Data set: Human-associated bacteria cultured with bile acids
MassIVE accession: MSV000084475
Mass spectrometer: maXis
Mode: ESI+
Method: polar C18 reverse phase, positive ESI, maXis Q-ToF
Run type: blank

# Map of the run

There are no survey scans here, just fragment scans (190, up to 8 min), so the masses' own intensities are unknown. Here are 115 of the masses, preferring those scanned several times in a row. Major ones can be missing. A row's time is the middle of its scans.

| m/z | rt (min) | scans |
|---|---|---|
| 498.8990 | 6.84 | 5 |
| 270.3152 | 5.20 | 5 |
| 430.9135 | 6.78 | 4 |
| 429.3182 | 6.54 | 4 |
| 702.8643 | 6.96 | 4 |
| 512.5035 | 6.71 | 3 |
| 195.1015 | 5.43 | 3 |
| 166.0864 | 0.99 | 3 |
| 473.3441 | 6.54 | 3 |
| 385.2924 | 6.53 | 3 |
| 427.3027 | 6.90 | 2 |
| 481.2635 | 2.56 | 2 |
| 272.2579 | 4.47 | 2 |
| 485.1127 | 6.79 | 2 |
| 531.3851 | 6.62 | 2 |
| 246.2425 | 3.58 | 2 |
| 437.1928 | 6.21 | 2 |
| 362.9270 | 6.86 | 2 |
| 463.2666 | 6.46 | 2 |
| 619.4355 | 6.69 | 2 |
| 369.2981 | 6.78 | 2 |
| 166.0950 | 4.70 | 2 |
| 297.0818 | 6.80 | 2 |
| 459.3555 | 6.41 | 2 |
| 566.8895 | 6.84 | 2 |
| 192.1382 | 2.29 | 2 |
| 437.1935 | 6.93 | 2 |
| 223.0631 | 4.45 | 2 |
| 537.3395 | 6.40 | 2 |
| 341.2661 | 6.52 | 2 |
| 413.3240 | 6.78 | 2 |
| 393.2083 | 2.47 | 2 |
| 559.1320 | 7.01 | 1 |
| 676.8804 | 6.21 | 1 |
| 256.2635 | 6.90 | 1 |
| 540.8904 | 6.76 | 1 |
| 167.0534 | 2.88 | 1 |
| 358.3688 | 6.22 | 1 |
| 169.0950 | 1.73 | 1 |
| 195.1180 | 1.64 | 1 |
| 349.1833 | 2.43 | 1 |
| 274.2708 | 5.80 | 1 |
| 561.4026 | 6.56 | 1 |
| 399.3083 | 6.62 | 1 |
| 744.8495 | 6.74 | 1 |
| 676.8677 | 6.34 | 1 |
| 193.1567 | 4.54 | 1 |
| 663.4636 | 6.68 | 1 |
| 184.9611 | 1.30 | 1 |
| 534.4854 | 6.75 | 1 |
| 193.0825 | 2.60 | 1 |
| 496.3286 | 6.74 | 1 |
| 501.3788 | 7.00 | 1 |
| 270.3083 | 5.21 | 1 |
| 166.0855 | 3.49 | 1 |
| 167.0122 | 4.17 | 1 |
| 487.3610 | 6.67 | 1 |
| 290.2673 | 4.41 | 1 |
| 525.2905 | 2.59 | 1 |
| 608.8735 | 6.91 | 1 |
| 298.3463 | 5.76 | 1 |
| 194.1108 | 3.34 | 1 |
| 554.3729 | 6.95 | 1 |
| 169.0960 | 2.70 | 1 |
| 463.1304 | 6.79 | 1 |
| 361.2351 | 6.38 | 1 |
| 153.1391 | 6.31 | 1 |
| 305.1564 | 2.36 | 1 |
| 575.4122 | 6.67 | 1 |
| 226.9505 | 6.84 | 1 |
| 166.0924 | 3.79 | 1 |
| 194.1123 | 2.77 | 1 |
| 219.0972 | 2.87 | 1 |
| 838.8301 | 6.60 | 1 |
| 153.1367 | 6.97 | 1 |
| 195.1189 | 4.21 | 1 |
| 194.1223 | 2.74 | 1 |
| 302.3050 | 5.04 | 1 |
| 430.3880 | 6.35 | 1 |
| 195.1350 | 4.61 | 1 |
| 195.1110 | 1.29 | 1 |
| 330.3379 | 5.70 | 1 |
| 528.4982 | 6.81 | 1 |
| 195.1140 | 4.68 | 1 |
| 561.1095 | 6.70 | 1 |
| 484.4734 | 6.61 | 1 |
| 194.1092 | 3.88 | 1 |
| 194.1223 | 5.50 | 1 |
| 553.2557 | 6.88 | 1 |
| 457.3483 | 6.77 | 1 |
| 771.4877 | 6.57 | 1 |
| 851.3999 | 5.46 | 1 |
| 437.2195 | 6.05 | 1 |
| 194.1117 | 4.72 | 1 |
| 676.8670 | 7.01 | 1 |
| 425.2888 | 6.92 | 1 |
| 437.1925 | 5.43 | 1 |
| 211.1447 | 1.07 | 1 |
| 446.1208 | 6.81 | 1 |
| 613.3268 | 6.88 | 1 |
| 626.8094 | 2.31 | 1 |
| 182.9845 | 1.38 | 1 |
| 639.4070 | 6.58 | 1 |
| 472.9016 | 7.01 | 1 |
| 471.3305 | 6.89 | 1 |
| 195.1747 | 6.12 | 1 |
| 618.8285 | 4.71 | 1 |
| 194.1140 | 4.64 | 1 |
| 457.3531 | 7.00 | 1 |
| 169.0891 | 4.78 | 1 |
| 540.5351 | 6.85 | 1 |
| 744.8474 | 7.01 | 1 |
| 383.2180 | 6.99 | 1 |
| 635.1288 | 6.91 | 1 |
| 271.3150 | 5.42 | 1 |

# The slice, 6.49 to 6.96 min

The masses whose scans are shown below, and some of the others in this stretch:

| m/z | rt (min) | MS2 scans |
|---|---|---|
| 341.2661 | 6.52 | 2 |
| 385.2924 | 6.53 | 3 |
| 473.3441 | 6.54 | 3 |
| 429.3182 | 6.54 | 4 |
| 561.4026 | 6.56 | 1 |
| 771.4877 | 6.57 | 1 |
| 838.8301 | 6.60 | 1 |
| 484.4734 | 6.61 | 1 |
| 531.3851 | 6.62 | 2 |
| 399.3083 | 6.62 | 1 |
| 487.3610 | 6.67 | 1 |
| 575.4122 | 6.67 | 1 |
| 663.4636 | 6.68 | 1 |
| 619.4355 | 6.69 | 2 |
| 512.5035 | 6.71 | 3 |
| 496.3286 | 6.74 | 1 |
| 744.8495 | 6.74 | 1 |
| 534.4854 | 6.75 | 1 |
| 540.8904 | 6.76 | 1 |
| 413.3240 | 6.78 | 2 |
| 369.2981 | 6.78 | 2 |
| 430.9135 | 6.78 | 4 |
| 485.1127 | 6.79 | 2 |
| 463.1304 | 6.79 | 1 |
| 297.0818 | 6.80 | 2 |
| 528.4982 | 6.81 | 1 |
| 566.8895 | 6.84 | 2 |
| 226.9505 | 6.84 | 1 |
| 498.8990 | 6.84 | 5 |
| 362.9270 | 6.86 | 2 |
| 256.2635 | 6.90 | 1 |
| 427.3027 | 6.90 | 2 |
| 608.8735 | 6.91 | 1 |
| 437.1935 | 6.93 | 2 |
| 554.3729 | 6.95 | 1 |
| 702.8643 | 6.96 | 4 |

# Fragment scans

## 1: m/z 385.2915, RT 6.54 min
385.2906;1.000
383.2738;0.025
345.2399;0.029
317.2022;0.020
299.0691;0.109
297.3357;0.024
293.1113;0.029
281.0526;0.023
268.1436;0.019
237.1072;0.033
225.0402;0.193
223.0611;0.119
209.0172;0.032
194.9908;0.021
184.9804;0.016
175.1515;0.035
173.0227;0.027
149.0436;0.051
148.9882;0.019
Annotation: Reads as siloxane background ion. A better scan would help confirm this. Estimated probability 0.93.

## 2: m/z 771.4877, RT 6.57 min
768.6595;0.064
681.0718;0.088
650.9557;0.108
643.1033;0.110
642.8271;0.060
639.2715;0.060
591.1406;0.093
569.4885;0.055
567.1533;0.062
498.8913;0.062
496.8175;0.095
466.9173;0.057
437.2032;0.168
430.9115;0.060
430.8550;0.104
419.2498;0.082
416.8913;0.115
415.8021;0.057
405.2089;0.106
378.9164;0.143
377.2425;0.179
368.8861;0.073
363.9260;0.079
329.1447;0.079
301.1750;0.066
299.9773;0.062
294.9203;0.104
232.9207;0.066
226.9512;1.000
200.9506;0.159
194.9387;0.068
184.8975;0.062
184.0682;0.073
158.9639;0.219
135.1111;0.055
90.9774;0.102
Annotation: Best ion formula, uncertain: C40H72N2O10P+. A better scan would help confirm this. Much of the strong signal is not assigned to this ion.

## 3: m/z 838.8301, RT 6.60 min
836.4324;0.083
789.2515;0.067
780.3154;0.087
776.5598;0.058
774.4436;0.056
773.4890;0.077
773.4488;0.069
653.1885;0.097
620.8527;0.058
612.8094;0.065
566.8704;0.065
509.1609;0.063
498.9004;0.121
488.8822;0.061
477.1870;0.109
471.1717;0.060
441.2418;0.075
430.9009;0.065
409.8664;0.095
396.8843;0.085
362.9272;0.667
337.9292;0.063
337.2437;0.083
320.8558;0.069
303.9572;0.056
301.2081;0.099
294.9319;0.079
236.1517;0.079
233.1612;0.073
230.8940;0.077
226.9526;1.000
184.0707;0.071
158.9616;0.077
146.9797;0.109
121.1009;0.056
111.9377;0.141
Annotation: Likely salt cluster ion: C9H8O17F12P2Na7+. A better scan would help confirm this. Estimated probability 0.74.

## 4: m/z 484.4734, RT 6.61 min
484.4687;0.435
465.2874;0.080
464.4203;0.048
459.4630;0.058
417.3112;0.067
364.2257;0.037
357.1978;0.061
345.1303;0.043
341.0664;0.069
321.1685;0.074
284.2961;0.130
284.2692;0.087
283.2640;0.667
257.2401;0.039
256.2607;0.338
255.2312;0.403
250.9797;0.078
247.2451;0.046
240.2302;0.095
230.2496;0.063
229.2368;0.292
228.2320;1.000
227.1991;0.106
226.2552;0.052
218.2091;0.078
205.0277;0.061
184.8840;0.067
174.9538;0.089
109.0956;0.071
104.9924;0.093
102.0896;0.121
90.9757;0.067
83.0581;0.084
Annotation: Best ion formula, uncertain: C30H62NO3+. Estimated probability 0.81.
Peaks:
  228.2320: C14H30NO+
  255.2312: C16H31O2+
  283.2640: C18H35O2+
  284.2961: C18H38NO+
  484.4687: precursor

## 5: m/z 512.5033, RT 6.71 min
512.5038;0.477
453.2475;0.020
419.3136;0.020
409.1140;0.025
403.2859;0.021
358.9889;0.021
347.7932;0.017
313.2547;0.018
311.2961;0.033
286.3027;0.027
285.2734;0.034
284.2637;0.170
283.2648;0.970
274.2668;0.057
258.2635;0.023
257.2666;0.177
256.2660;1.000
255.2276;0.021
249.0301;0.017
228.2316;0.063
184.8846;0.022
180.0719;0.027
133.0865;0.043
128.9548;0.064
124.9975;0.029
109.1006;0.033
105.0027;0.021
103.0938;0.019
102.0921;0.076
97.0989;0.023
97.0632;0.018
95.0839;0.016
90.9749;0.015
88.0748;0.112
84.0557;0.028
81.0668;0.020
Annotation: Ion formula C32H66NO3+; adduct and structure open. A better scan would help confirm this.

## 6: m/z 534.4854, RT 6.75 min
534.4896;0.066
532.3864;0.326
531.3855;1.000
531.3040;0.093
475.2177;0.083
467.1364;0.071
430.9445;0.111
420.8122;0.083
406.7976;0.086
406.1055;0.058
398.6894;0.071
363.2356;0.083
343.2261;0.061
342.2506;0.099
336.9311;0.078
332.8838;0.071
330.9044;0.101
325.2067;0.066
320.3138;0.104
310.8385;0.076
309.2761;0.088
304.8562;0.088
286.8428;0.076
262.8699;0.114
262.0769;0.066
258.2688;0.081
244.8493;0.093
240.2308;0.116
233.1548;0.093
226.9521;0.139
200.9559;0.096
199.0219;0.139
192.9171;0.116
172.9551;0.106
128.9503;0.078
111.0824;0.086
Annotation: Best ion formula, uncertain: C32H65NNaO3+. Another ion of the same compound would help confirm this. Much of the strong signal is not assigned to this ion.

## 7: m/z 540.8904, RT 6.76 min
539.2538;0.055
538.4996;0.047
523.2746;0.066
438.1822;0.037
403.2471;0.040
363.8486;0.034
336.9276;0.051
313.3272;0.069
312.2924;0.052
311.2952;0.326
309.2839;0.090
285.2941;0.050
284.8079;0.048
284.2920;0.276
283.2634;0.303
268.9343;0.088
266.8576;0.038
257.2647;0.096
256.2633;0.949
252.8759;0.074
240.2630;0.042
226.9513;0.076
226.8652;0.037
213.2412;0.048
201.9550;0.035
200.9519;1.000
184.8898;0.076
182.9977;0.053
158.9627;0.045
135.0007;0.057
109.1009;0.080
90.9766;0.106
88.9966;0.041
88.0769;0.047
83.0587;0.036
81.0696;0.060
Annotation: Reads as inorganic or metal-containing ion. A better scan would help confirm this. Estimated probability 0.73.

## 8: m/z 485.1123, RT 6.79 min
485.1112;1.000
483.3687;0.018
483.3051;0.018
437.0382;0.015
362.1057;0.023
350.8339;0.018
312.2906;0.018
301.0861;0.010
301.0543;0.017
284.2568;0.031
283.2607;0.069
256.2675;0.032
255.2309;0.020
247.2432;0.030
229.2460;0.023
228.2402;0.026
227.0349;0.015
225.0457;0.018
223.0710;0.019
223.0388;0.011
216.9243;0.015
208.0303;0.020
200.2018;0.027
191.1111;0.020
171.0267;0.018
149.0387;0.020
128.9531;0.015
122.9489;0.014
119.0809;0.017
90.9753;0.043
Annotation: Best ion formula, uncertain: C23H21F3N2NaO3S+. Another ion of the same compound would help confirm this.

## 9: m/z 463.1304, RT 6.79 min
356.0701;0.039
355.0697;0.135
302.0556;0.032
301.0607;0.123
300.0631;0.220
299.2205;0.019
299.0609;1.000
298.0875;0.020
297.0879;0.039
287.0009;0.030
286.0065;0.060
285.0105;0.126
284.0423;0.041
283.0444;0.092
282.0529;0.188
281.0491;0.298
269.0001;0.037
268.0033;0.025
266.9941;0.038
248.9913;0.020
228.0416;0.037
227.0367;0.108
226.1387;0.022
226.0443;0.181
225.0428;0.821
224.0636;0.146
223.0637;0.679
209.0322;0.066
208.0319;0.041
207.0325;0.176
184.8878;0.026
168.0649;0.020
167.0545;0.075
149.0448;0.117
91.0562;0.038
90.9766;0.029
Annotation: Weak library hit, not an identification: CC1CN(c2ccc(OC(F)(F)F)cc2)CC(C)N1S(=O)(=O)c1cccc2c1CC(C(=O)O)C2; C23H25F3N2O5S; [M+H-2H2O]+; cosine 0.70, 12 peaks. Formula: undetermined.

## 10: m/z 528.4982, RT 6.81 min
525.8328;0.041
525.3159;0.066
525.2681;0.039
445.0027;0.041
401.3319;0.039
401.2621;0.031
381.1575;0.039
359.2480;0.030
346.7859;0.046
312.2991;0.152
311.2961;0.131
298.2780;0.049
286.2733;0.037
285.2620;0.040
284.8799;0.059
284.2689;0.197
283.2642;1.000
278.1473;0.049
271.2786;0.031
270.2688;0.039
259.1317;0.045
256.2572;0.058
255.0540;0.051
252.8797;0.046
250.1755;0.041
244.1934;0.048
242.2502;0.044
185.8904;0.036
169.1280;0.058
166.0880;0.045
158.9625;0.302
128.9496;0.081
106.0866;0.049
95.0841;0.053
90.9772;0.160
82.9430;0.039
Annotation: Best ion formula, uncertain: C32H66NO4+. Estimated probability 0.78. Class: Fatty Acyls.
Possible structures for C32H62O4 [M+NH4]+ (probability):
  ethyl 12-dodecanoyloxyoctadecanoate, CCCCCCCCCCCC(=O)OC(CCCCCC)CCCCCCCCCCC(=O)OCC: 13%
  4-tetradecanoyloxybutyl tetradecanoate, CCCCCCCCCCCCCC(=O)OCCCCOC(=O)CCCCCCCCCCCCC: 9%
  3-tetradecanoyloxybutyl tetradecanoate, CCCCCCCCCCCCCC(=O)OCCC(C)OC(=O)CCCCCCCCCCCCC: 6%
  5-dodecanoyloxyoctan-4-yl dodecanoate, CCCCCCCCCCCC(=O)OC(CCC)C(CCC)OC(=O)CCCCCCCCCCC: 6%
  2-tetradecanoyloxybutyl tetradecanoate, CCCCCCCCCCCCCC(=O)OCC(CC)OC(=O)CCCCCCCCCCCCC: 5%
  none of these: 61%
Peaks:
  283.2642: C18H35O2+
  311.2961: C20H39O2+

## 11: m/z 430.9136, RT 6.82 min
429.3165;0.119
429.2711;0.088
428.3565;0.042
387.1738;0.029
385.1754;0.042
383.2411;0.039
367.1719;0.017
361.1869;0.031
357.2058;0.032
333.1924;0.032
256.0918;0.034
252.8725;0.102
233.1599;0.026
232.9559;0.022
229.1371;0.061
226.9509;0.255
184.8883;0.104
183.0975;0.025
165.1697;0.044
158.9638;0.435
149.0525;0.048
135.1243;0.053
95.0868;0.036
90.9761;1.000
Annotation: Reads as salt cluster ion. Estimated probability 0.84.

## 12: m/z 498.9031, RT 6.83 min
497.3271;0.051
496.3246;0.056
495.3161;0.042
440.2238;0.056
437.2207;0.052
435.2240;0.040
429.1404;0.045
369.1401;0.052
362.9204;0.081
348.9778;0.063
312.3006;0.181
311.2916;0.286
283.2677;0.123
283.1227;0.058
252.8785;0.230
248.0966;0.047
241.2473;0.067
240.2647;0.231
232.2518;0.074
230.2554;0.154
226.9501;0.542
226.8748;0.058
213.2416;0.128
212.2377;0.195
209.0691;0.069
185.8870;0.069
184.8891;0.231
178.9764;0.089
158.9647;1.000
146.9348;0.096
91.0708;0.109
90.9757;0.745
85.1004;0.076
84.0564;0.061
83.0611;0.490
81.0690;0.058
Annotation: Reads as salt cluster ion. A better scan would help confirm this. Estimated probability 0.71.

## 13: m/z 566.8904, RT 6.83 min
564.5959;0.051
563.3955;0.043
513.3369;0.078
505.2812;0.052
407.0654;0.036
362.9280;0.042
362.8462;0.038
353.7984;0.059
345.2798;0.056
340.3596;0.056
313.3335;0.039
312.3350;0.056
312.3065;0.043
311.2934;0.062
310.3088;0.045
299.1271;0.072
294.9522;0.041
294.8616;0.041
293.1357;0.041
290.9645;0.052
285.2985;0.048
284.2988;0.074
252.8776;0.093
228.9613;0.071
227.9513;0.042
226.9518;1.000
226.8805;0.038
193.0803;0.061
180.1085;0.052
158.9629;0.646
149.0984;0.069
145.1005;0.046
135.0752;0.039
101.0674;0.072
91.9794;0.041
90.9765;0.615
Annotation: Reads as salt cluster ion. Estimated probability 0.80.

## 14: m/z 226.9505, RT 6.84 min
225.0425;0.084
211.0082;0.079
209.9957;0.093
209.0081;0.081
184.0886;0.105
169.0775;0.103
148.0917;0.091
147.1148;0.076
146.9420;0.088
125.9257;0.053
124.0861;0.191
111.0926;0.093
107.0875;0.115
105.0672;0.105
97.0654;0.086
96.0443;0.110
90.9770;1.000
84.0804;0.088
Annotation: Reads as salt cluster ion. A better scan would help confirm this. Estimated probability 0.95.

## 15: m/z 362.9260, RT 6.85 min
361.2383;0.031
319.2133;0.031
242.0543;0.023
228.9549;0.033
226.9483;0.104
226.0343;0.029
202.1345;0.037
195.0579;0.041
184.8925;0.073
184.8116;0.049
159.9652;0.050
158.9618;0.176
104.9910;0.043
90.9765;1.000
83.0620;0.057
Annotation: Reads as salt cluster ion. Estimated probability 0.80.

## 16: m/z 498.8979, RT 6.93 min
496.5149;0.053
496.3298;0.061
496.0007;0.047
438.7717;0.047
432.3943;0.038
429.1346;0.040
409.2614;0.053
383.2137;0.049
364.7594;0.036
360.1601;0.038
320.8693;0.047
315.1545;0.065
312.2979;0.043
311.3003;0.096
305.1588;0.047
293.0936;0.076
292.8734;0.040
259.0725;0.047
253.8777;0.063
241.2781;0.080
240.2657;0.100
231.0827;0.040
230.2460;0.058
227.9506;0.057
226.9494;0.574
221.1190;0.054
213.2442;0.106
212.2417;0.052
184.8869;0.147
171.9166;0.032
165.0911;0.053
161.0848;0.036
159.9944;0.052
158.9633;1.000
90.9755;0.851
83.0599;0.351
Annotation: Reads as salt cluster ion. Estimated probability 0.80.

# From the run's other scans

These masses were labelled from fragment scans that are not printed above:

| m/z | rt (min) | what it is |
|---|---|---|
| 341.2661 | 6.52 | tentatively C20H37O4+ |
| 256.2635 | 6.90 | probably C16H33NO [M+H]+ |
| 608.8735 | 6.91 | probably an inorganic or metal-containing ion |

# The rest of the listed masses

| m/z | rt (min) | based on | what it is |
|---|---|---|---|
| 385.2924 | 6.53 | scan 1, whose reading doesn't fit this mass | unlabelled |
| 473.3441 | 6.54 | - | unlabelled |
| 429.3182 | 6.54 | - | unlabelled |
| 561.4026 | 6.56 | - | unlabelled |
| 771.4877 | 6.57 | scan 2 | tentatively C40H72N2O10P+ (the spectrum may be mixed) |
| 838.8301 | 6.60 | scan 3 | probably a salt cluster ion |
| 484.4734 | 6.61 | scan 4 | tentatively C30H62NO3+ |
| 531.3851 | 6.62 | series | likely an ethoxylated polymer, in a series with steps of C2H4O |
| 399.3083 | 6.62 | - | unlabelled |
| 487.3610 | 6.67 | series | likely an ethoxylated polymer, in a series with steps of C2H4O |
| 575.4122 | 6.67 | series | likely an ethoxylated polymer, in a series with steps of C2H4O |
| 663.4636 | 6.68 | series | likely an ethoxylated polymer, in a series with steps of C2H4O |
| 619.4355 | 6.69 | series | likely an ethoxylated polymer, in a series with steps of C2H4O |
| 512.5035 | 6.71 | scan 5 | probably C32H66NO3+ |
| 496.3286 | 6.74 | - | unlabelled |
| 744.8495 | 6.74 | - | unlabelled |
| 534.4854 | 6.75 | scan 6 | tentatively C32H65NNaO3+ (the spectrum may be mixed) |
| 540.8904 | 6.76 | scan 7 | probably an inorganic or metal-containing ion |
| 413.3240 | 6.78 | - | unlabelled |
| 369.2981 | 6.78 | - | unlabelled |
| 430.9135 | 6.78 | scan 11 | probably a salt cluster ion |
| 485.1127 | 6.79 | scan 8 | tentatively C23H21F3N2NaO3S+ |
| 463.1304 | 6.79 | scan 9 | unlabelled |
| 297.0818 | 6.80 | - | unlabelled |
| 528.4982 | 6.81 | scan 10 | tentatively C32H66NO4+ |
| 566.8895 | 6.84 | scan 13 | probably a salt cluster ion |
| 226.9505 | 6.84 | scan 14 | probably a salt cluster ion |
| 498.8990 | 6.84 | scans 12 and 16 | probably a salt cluster ion |
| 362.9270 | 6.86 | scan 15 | probably a salt cluster ion |
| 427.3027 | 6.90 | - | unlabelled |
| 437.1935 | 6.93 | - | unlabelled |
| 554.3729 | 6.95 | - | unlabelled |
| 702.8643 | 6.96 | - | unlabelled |